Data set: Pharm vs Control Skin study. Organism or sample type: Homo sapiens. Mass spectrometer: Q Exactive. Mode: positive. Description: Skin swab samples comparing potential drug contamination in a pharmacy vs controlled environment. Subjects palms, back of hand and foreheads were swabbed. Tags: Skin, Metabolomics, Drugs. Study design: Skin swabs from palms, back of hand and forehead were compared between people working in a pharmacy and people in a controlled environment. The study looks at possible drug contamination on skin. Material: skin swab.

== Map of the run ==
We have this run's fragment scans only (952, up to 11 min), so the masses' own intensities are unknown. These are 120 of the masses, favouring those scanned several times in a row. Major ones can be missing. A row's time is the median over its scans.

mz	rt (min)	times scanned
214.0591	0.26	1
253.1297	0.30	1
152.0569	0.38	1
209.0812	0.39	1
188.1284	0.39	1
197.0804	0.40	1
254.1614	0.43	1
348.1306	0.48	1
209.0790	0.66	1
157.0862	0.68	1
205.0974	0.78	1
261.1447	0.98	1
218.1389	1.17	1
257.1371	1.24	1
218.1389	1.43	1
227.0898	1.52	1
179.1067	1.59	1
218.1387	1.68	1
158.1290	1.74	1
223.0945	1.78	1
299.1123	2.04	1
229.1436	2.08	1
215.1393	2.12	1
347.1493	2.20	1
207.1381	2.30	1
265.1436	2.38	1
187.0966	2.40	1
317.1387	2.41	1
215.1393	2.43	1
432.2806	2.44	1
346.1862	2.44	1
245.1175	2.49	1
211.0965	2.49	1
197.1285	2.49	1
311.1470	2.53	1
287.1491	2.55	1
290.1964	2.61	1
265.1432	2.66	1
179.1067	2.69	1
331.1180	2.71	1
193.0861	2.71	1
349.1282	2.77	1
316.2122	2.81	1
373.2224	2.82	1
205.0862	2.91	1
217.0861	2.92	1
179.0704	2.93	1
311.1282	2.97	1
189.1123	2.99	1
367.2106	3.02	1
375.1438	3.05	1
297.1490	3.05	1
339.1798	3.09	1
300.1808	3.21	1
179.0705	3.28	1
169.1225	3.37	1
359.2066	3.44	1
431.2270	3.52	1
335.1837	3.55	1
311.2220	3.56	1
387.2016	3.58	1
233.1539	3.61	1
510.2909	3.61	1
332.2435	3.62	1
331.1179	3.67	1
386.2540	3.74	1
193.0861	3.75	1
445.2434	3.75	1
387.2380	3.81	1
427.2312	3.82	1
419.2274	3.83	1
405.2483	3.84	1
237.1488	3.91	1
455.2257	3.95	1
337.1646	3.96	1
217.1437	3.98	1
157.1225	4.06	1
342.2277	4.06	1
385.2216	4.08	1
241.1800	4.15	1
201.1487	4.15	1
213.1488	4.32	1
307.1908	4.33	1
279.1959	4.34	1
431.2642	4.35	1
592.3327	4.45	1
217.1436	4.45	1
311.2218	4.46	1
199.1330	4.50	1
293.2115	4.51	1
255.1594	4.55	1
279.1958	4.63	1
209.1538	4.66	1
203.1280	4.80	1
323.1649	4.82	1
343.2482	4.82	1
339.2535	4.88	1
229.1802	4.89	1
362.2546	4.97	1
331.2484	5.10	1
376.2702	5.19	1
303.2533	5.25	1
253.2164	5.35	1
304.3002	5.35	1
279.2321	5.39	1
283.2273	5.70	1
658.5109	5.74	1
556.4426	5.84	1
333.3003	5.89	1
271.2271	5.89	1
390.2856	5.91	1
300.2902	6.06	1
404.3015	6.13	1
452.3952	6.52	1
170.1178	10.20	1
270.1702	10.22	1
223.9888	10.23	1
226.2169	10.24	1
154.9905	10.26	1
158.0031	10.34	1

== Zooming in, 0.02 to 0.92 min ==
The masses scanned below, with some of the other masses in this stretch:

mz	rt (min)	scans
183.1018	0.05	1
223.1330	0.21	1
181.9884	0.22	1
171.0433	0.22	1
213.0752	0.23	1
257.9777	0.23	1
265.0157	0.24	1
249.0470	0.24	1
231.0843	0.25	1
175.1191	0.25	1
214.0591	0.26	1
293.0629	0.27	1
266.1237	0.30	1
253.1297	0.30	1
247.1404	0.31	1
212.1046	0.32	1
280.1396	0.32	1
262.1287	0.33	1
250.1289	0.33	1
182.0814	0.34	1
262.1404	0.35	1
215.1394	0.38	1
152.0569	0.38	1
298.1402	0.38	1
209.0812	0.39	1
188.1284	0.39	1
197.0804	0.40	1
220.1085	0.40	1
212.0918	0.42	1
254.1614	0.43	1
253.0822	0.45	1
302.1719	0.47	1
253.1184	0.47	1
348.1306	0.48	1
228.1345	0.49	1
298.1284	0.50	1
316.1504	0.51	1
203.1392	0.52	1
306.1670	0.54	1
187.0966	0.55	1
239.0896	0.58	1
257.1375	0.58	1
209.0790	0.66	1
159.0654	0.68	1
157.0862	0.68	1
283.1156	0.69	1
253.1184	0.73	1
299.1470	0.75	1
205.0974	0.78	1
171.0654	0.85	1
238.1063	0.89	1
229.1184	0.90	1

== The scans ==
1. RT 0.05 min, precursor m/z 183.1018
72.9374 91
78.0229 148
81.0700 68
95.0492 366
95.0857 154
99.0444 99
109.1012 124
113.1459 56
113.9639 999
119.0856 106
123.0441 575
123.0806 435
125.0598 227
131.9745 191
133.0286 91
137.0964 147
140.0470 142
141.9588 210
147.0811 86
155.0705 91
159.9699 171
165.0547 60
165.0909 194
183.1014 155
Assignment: Ion C10H15O3+, likely [M+H]+ of C10H14O3; structure open. Confidence 0.81.
Assigned peaks: 81.0700 C6H9+ loss of C4H6O3; 95.0492 C6H7O+ loss of C4H8O2; 95.0857 C7H11+ loss of C3H4O3; 99.0444 C5H7O2+ loss of C5H8O; 109.1012 C8H13+ loss of C2H2O3; 119.0856 C9H11+ loss of CH2O2 + H2O; 123.0441 C7H7O2+ loss of C3H8O; 125.0598 C7H9O2+ loss of C3H6O; 137.0964 C9H13O+ loss of CH2O2; 140.0470 C7H8O3+•; 147.0811 C10H11O+ loss of 2 H2O; 155.0705 C8H11O3+ loss of C2H4; 165.0909 C10H13O2+ loss of H2O; 183.1014 C10H15O3+ (precursor)

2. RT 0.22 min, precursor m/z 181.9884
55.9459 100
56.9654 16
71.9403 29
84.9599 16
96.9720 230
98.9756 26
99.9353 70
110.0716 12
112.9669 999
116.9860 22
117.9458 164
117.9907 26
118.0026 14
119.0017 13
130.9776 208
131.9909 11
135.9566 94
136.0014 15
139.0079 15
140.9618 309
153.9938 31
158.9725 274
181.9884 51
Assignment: Likely inorganic or metal-containing ion. Confidence 0.80.

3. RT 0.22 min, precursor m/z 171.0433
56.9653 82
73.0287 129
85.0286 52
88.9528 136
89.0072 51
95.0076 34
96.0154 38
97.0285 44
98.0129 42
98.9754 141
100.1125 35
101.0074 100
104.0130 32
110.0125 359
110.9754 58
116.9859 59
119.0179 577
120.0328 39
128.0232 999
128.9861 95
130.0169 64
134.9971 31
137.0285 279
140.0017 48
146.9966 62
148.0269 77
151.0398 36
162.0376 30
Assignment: No confident formula. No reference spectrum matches.

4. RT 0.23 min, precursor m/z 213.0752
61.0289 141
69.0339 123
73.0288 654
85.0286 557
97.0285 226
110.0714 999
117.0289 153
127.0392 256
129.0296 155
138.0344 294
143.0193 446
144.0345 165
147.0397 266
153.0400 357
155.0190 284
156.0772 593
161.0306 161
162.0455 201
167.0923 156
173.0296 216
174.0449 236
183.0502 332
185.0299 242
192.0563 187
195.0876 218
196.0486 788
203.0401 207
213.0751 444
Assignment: Tentatively Arginine, NC(N)=NCCCC(N)C(=O)O (C6H14N4O2, [M+K]+). This ion alone may not settle the call. Confidence 0.64.
Assigned peaks: 61.0289 C2H5O2+ loss of C4H9KN4; 69.0339 C4H5O+ loss of C2H9KN4O; 73.0288 C3H5O2+ loss of C3H9KN4; 85.0286 C4H5O2+ loss of C2H9KN4; 110.0714 C5H8N3+; 156.0772 C6H10N3O2+; 196.0486 C6H11KN3O2+ loss of NH3; 213.0751 C6H14KN4O2+ (precursor)

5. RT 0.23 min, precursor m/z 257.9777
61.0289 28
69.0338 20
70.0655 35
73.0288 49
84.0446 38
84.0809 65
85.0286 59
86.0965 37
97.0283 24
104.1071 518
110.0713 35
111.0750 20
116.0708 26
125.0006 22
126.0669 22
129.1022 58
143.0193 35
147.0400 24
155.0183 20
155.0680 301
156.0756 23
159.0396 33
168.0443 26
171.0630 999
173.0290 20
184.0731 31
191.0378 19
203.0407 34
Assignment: Likely inorganic or metal-containing ion. This scan alone may not settle the call. Confidence 0.78.

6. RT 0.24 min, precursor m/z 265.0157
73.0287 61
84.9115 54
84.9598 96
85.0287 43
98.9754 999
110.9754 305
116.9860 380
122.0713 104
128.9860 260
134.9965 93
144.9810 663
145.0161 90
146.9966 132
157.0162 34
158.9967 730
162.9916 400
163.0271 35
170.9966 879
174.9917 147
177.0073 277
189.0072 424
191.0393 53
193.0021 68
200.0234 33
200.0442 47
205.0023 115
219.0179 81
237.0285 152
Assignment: Reads as calcium adduct ion (CaC12H10O3Na+). Confidence 0.73.

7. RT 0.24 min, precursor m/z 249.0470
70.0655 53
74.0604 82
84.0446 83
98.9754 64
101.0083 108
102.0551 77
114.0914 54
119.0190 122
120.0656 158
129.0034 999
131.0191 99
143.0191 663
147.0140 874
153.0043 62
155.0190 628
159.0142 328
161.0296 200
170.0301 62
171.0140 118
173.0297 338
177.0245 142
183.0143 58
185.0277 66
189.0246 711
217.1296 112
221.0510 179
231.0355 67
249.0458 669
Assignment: Losses from the precursor: CO to 221.0510. Low-mass fragments fit 102.0551 C4H8NO2+, 84.0446 C4H6NO+, 74.0604 C3H8NO+, 70.0655 C4H8N+. No confident formula. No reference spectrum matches.

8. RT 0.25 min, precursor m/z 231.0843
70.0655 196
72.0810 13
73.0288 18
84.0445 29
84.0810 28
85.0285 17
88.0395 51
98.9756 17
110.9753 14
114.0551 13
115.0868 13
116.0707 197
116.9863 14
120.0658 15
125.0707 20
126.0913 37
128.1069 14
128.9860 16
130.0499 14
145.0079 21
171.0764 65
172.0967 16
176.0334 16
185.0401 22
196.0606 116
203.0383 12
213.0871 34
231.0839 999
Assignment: Low-mass fragments fit 171.0764 C7H11N2O3+, 126.0913 C7H12NO+, 125.0707 C6H9N2O+, 120.0658 C4H10NO3+, 115.0868 C5H11N2O+, 114.0551 C5H8NO2+, 88.0395 C3H6NO2+, 84.0810 C5H10N+, 84.0445 C4H6NO+, 73.0288 C3H5O2+, 72.0810 C4H10N+, 70.0655 C4H8N+. No confident formula. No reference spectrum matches.

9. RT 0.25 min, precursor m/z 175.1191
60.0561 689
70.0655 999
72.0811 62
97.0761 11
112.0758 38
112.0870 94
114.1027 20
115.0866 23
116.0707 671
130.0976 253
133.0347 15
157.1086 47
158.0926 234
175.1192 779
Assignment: Comes out with scan 4, and together they fit one molecule, C6H14N4O2, as [M+K]+ there and [M+H]+ here. [M+H]+ of Arginine (C6H14N4O2); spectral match. N=C(N)NCCCC(N)C(=O)O.
Assigned peaks: 70.0655 C4H8N+ loss of C2H7N3O2; 72.0811 C4H10N+ loss of C2H5N3O2; 112.0870 C5H10N3+ loss of CH5NO2; 114.1027 C5H12N3+ loss of CH3NO2; 115.0866 C5H11N2O+ loss of CH4N2O; 116.0707 C5H10NO2+ from *CCCC(N)C(=O)O; 130.0976 C5H12N3O+ loss of CH3NO; 157.1086 C6H13N4O+ loss of H2O; 158.0926 C6H12N3O2+ loss of NH3; 175.1192 C6H15N4O2+ (precursor)

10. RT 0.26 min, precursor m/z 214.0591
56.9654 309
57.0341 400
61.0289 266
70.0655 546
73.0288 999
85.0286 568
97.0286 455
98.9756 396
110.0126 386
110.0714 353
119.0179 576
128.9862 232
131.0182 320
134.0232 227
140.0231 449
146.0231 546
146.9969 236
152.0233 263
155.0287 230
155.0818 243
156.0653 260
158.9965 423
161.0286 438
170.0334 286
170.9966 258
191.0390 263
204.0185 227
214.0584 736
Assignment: Ion formula probably C6H13KN3O3+. This ion alone may not settle the call.

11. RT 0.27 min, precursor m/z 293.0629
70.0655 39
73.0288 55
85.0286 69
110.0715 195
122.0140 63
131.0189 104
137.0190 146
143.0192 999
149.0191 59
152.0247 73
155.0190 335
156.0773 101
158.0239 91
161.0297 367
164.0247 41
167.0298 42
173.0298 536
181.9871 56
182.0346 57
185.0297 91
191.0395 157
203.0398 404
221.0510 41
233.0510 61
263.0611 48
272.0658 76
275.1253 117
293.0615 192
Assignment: Low-mass fragments fit 110.0715 C5H8N3+, 85.0286 C4H5O2+, 73.0288 C3H5O2+. Formula candidates: C7H18O10P+ 0.14. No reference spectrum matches.

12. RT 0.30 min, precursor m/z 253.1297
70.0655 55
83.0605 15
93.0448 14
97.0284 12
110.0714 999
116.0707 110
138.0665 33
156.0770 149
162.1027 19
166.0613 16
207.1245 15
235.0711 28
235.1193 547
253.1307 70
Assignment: Tentatively Histidylproline, NC(Cc1c[nH]cn1)C(=O)N1CCCC1C(=O)O or a related isomer (C11H16N4O3, [M+H]+). Confidence 0.54. Likely class: Carboxylic acids and derivatives.
Assigned peaks: 70.0655 C4H8N+ loss of C7H9N3O3; 110.0714 C5H8N3+ loss of C6H9NO3; 116.0707 C5H10NO2+ loss of C6H7N3O; 156.0770 C6H10N3O2+ loss of C5H7NO; 235.1193 C11H15N4O2+ loss of H2O; 253.1307 C11H17N4O3+ (precursor)

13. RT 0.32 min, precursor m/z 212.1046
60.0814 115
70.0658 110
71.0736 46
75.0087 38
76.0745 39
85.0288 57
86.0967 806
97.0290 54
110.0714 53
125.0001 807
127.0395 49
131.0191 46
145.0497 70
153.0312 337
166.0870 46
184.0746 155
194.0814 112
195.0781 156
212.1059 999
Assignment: [M]+ of C7H19NO4P, probably 2-[ethoxy(hydroxy)phosphoryl]oxyethyl-trimethylazanium, CCOP(=O)(O)OCC[N+](C)(C)C. Confidence 0.76.
Assigned peaks: 60.0814 C3H10N+ protonated trimethylamine; 70.0658 C4H8N+; 86.0967 C5H12N+ loss of C2H7O4P; 125.0001 C2H6O4P+ loss of C5H13N; 153.0312 C4H10O4P+ from *CCOP(=O)(O)OCC; 195.0781 C7H16O4P+ loss of NH3; 212.1059 C7H19NO4P+ (precursor)
Possible structures for C7H19NO4P [M]+ (probability): 76% 2-[ethoxy(hydroxy)phosphoryl]oxyethyl-trimethylazanium, CCOP(=O)(O)OCC[N+](C)(C)C; 24% something else

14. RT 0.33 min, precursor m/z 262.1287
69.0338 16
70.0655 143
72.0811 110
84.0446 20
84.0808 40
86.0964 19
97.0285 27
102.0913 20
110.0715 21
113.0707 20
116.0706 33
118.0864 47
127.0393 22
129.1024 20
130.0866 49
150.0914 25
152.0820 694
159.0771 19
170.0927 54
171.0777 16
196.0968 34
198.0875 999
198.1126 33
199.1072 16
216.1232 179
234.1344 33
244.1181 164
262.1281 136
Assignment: Ion formula probably C11H20NO6+.

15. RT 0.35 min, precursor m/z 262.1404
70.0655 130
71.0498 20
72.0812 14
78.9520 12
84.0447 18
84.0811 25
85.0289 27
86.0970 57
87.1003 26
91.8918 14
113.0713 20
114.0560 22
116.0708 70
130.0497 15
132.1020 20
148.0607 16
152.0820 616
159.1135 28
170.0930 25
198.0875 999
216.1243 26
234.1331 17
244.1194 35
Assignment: Low-mass fragments fit 116.0708 C5H10NO2+, 70.0655 C4H8N+. Formula candidates: C10H20N3O5+ 0.13. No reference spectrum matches.

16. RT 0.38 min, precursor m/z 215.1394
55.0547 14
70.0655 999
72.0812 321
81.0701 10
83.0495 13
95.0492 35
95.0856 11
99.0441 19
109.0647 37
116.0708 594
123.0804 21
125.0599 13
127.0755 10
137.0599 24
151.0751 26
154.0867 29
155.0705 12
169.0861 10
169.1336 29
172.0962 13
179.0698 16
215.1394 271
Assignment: Ion C10H19N2O3+, likely [M+H]+ of C10H18N2O3; structure open. Confidence 0.99.
Assigned peaks: 70.0655 C4H8N+ loss of C6H11NO3; 72.0812 C4H10N+ loss of C6H9NO3; 116.0708 C5H10NO2+ loss of C5H9NO; 215.1394 C10H19N2O3+ (precursor)
Possible structures for C10H18N2O3 [M+H]+ (probability): 11% H-Pro-Val-OH, CC(C)C(NC(=O)C1CCCN1)C(=O)O; 89% something else

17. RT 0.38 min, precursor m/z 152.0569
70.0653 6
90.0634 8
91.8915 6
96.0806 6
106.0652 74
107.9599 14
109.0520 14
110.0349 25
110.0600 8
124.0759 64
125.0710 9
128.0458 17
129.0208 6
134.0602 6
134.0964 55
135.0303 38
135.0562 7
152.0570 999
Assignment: Composition C5H6N5O+; not identified further.

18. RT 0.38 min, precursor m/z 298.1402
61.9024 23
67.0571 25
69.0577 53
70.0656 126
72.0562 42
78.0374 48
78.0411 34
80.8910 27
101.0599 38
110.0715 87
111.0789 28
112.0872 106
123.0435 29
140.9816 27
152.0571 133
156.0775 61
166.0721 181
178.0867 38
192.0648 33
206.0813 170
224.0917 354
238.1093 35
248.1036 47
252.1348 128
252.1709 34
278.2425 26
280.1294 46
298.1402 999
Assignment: Ion formula probably C13H20N3O5+. Confidence 0.61.
Assigned peaks: 70.0656 C4H8N+; 101.0599 C5H9O2+ loss of C8H11N3O3; 110.0715 C5H8N3+ loss of C8H12O5; 112.0872 C5H10N3+ loss of C8H10O5; 123.0435 C7H7O2+ loss of C6H13N3O3; 156.0775 C6H10N3O2+ loss of C7H10O3; 166.0721 C5H12NO5+ loss of C8H8N2; 178.0867 C10H12NO2+ loss of C3H8N2O3; 192.0648 C10H10NO3+ loss of C3H10N2O2; 206.0813 C11H12NO3+ loss of C2H8N2O2; 224.0917 C11H14NO4+ loss of C2H6N2O; 248.1036 C12H14N3O3+; 252.1348 C12H18N3O3+ loss of CH2O2; 280.1294 C13H18N3O4+ loss of H2O; 298.1402 C13H20N3O5+ (precursor)
Possible structures for C13H19N3O5 [M+H]+ (probability): 16% O=C(O)CCCCCC(=O)NC(Cc1cnc[nH]1)C(=O)O (in silico); 84% something else

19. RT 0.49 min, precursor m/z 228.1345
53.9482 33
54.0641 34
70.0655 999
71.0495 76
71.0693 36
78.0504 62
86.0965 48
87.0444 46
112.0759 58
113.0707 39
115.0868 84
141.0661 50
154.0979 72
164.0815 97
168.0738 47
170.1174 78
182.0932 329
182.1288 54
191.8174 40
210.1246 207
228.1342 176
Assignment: Ion C10H18N3O3+, likely [M+H]+ of C10H17N3O3; structure open. Confidence 0.74.
Assigned peaks: 70.0655 C4H8N+ loss of C6H10N2O3; 71.0495 C4H7O+ loss of C6H11N3O2; 86.0965 C5H12N+ loss of C5H6N2O3; 87.0444 C4H7O2+ loss of C6H11N3O; 112.0759 C6H10NO+ loss of C4H8N2O2; 115.0868 C5H11N2O+ loss of C5H7NO2; 141.0661 C6H9N2O2+ loss of C4H9NO; 154.0979 C7H12N3O+ loss of C3H6O2; 164.0815 C8H10N3O+; 170.1174 C9H16NO2+ loss of CH2N2O; 182.0932 C8H12N3O2+ loss of C2H6O; 182.1288 C9H16N3O+ loss of CH2O2; 210.1246 C10H16N3O2+ loss of H2O; 228.1342 C10H18N3O3+ (precursor)

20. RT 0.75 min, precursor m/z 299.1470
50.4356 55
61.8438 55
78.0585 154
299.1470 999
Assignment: Ion formula probably C13H24NaO6+. This scan alone may not settle the call.

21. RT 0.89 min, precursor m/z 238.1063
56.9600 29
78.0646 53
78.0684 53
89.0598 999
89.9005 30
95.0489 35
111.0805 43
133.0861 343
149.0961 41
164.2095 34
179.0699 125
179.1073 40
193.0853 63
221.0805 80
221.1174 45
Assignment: Low-mass fragments fit 133.0861 C6H13O3+, 89.0598 C4H9O2+. No confident formula. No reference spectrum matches.

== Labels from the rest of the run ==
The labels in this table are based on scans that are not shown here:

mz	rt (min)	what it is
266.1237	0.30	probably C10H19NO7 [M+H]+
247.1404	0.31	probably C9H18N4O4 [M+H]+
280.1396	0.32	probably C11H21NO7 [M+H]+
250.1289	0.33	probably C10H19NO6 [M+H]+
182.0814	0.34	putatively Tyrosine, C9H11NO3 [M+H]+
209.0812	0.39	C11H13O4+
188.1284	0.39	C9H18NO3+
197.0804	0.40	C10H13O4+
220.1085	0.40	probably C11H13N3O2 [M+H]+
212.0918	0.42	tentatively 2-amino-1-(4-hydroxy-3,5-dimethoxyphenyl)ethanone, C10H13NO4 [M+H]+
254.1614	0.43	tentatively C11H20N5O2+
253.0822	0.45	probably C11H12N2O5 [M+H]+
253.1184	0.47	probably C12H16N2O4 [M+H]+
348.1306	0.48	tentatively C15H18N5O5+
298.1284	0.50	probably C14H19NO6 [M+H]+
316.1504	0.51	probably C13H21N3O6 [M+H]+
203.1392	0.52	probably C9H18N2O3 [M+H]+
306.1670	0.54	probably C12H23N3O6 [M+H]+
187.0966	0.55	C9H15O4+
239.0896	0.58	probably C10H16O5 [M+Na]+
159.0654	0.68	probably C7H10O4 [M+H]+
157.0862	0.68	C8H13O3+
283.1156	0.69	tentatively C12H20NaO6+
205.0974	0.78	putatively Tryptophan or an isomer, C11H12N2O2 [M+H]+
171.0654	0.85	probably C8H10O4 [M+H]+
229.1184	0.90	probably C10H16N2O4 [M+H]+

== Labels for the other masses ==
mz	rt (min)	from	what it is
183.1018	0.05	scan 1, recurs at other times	probably C10H14O3 [M+H]+ (perhaps background, or a peak's tail)
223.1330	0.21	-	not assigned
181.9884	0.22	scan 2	probably an inorganic or metal-containing ion
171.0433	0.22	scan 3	not assigned
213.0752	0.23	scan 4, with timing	probably [M+K]+ of the molecule that gives 175.1191 (putatively Arginine)
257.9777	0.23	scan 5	probably an inorganic or metal-containing ion
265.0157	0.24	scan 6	probably a calcium adduct ion
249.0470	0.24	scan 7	not assigned
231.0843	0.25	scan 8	not assigned
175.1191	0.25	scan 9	putatively Arginine, C6H14N4O2 [M+H]+
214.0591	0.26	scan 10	tentatively C6H13KN3O3+
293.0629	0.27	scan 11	not assigned
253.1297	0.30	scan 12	tentatively Histidylproline or an isomer, C11H16N4O3 [M+H]+
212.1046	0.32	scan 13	likely 2-[ethoxy(hydroxy)phosphoryl]oxyethyl-trimethylazanium, C7H19NO4P [M]+
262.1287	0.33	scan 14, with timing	probably [M+H-H2O]+ of the molecule that gives 280.1396 (C11H21NO7)
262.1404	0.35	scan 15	not assigned
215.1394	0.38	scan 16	probably C10H18N2O3 [M+H]+
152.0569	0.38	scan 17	probably C5H6N5O+
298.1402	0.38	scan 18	tentatively C13H20N3O5+
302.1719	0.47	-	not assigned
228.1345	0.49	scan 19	probably C10H17N3O3 [M+H]+
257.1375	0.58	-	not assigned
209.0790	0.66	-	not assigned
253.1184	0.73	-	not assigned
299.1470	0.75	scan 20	tentatively C13H24NaO6+
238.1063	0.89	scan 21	not assigned

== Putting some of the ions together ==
- At 0.25 min, 2 masses probably come from one molecule, putatively Arginine (C6H14N4O2): 175.1191 [M+H]+ and 213.0752 [M+K]+.
- At 0.32 min, 2 masses probably come from one molecule, C11H21NO7: 280.1396 [M+H]+ and 262.1287 [M+H-H2O]+.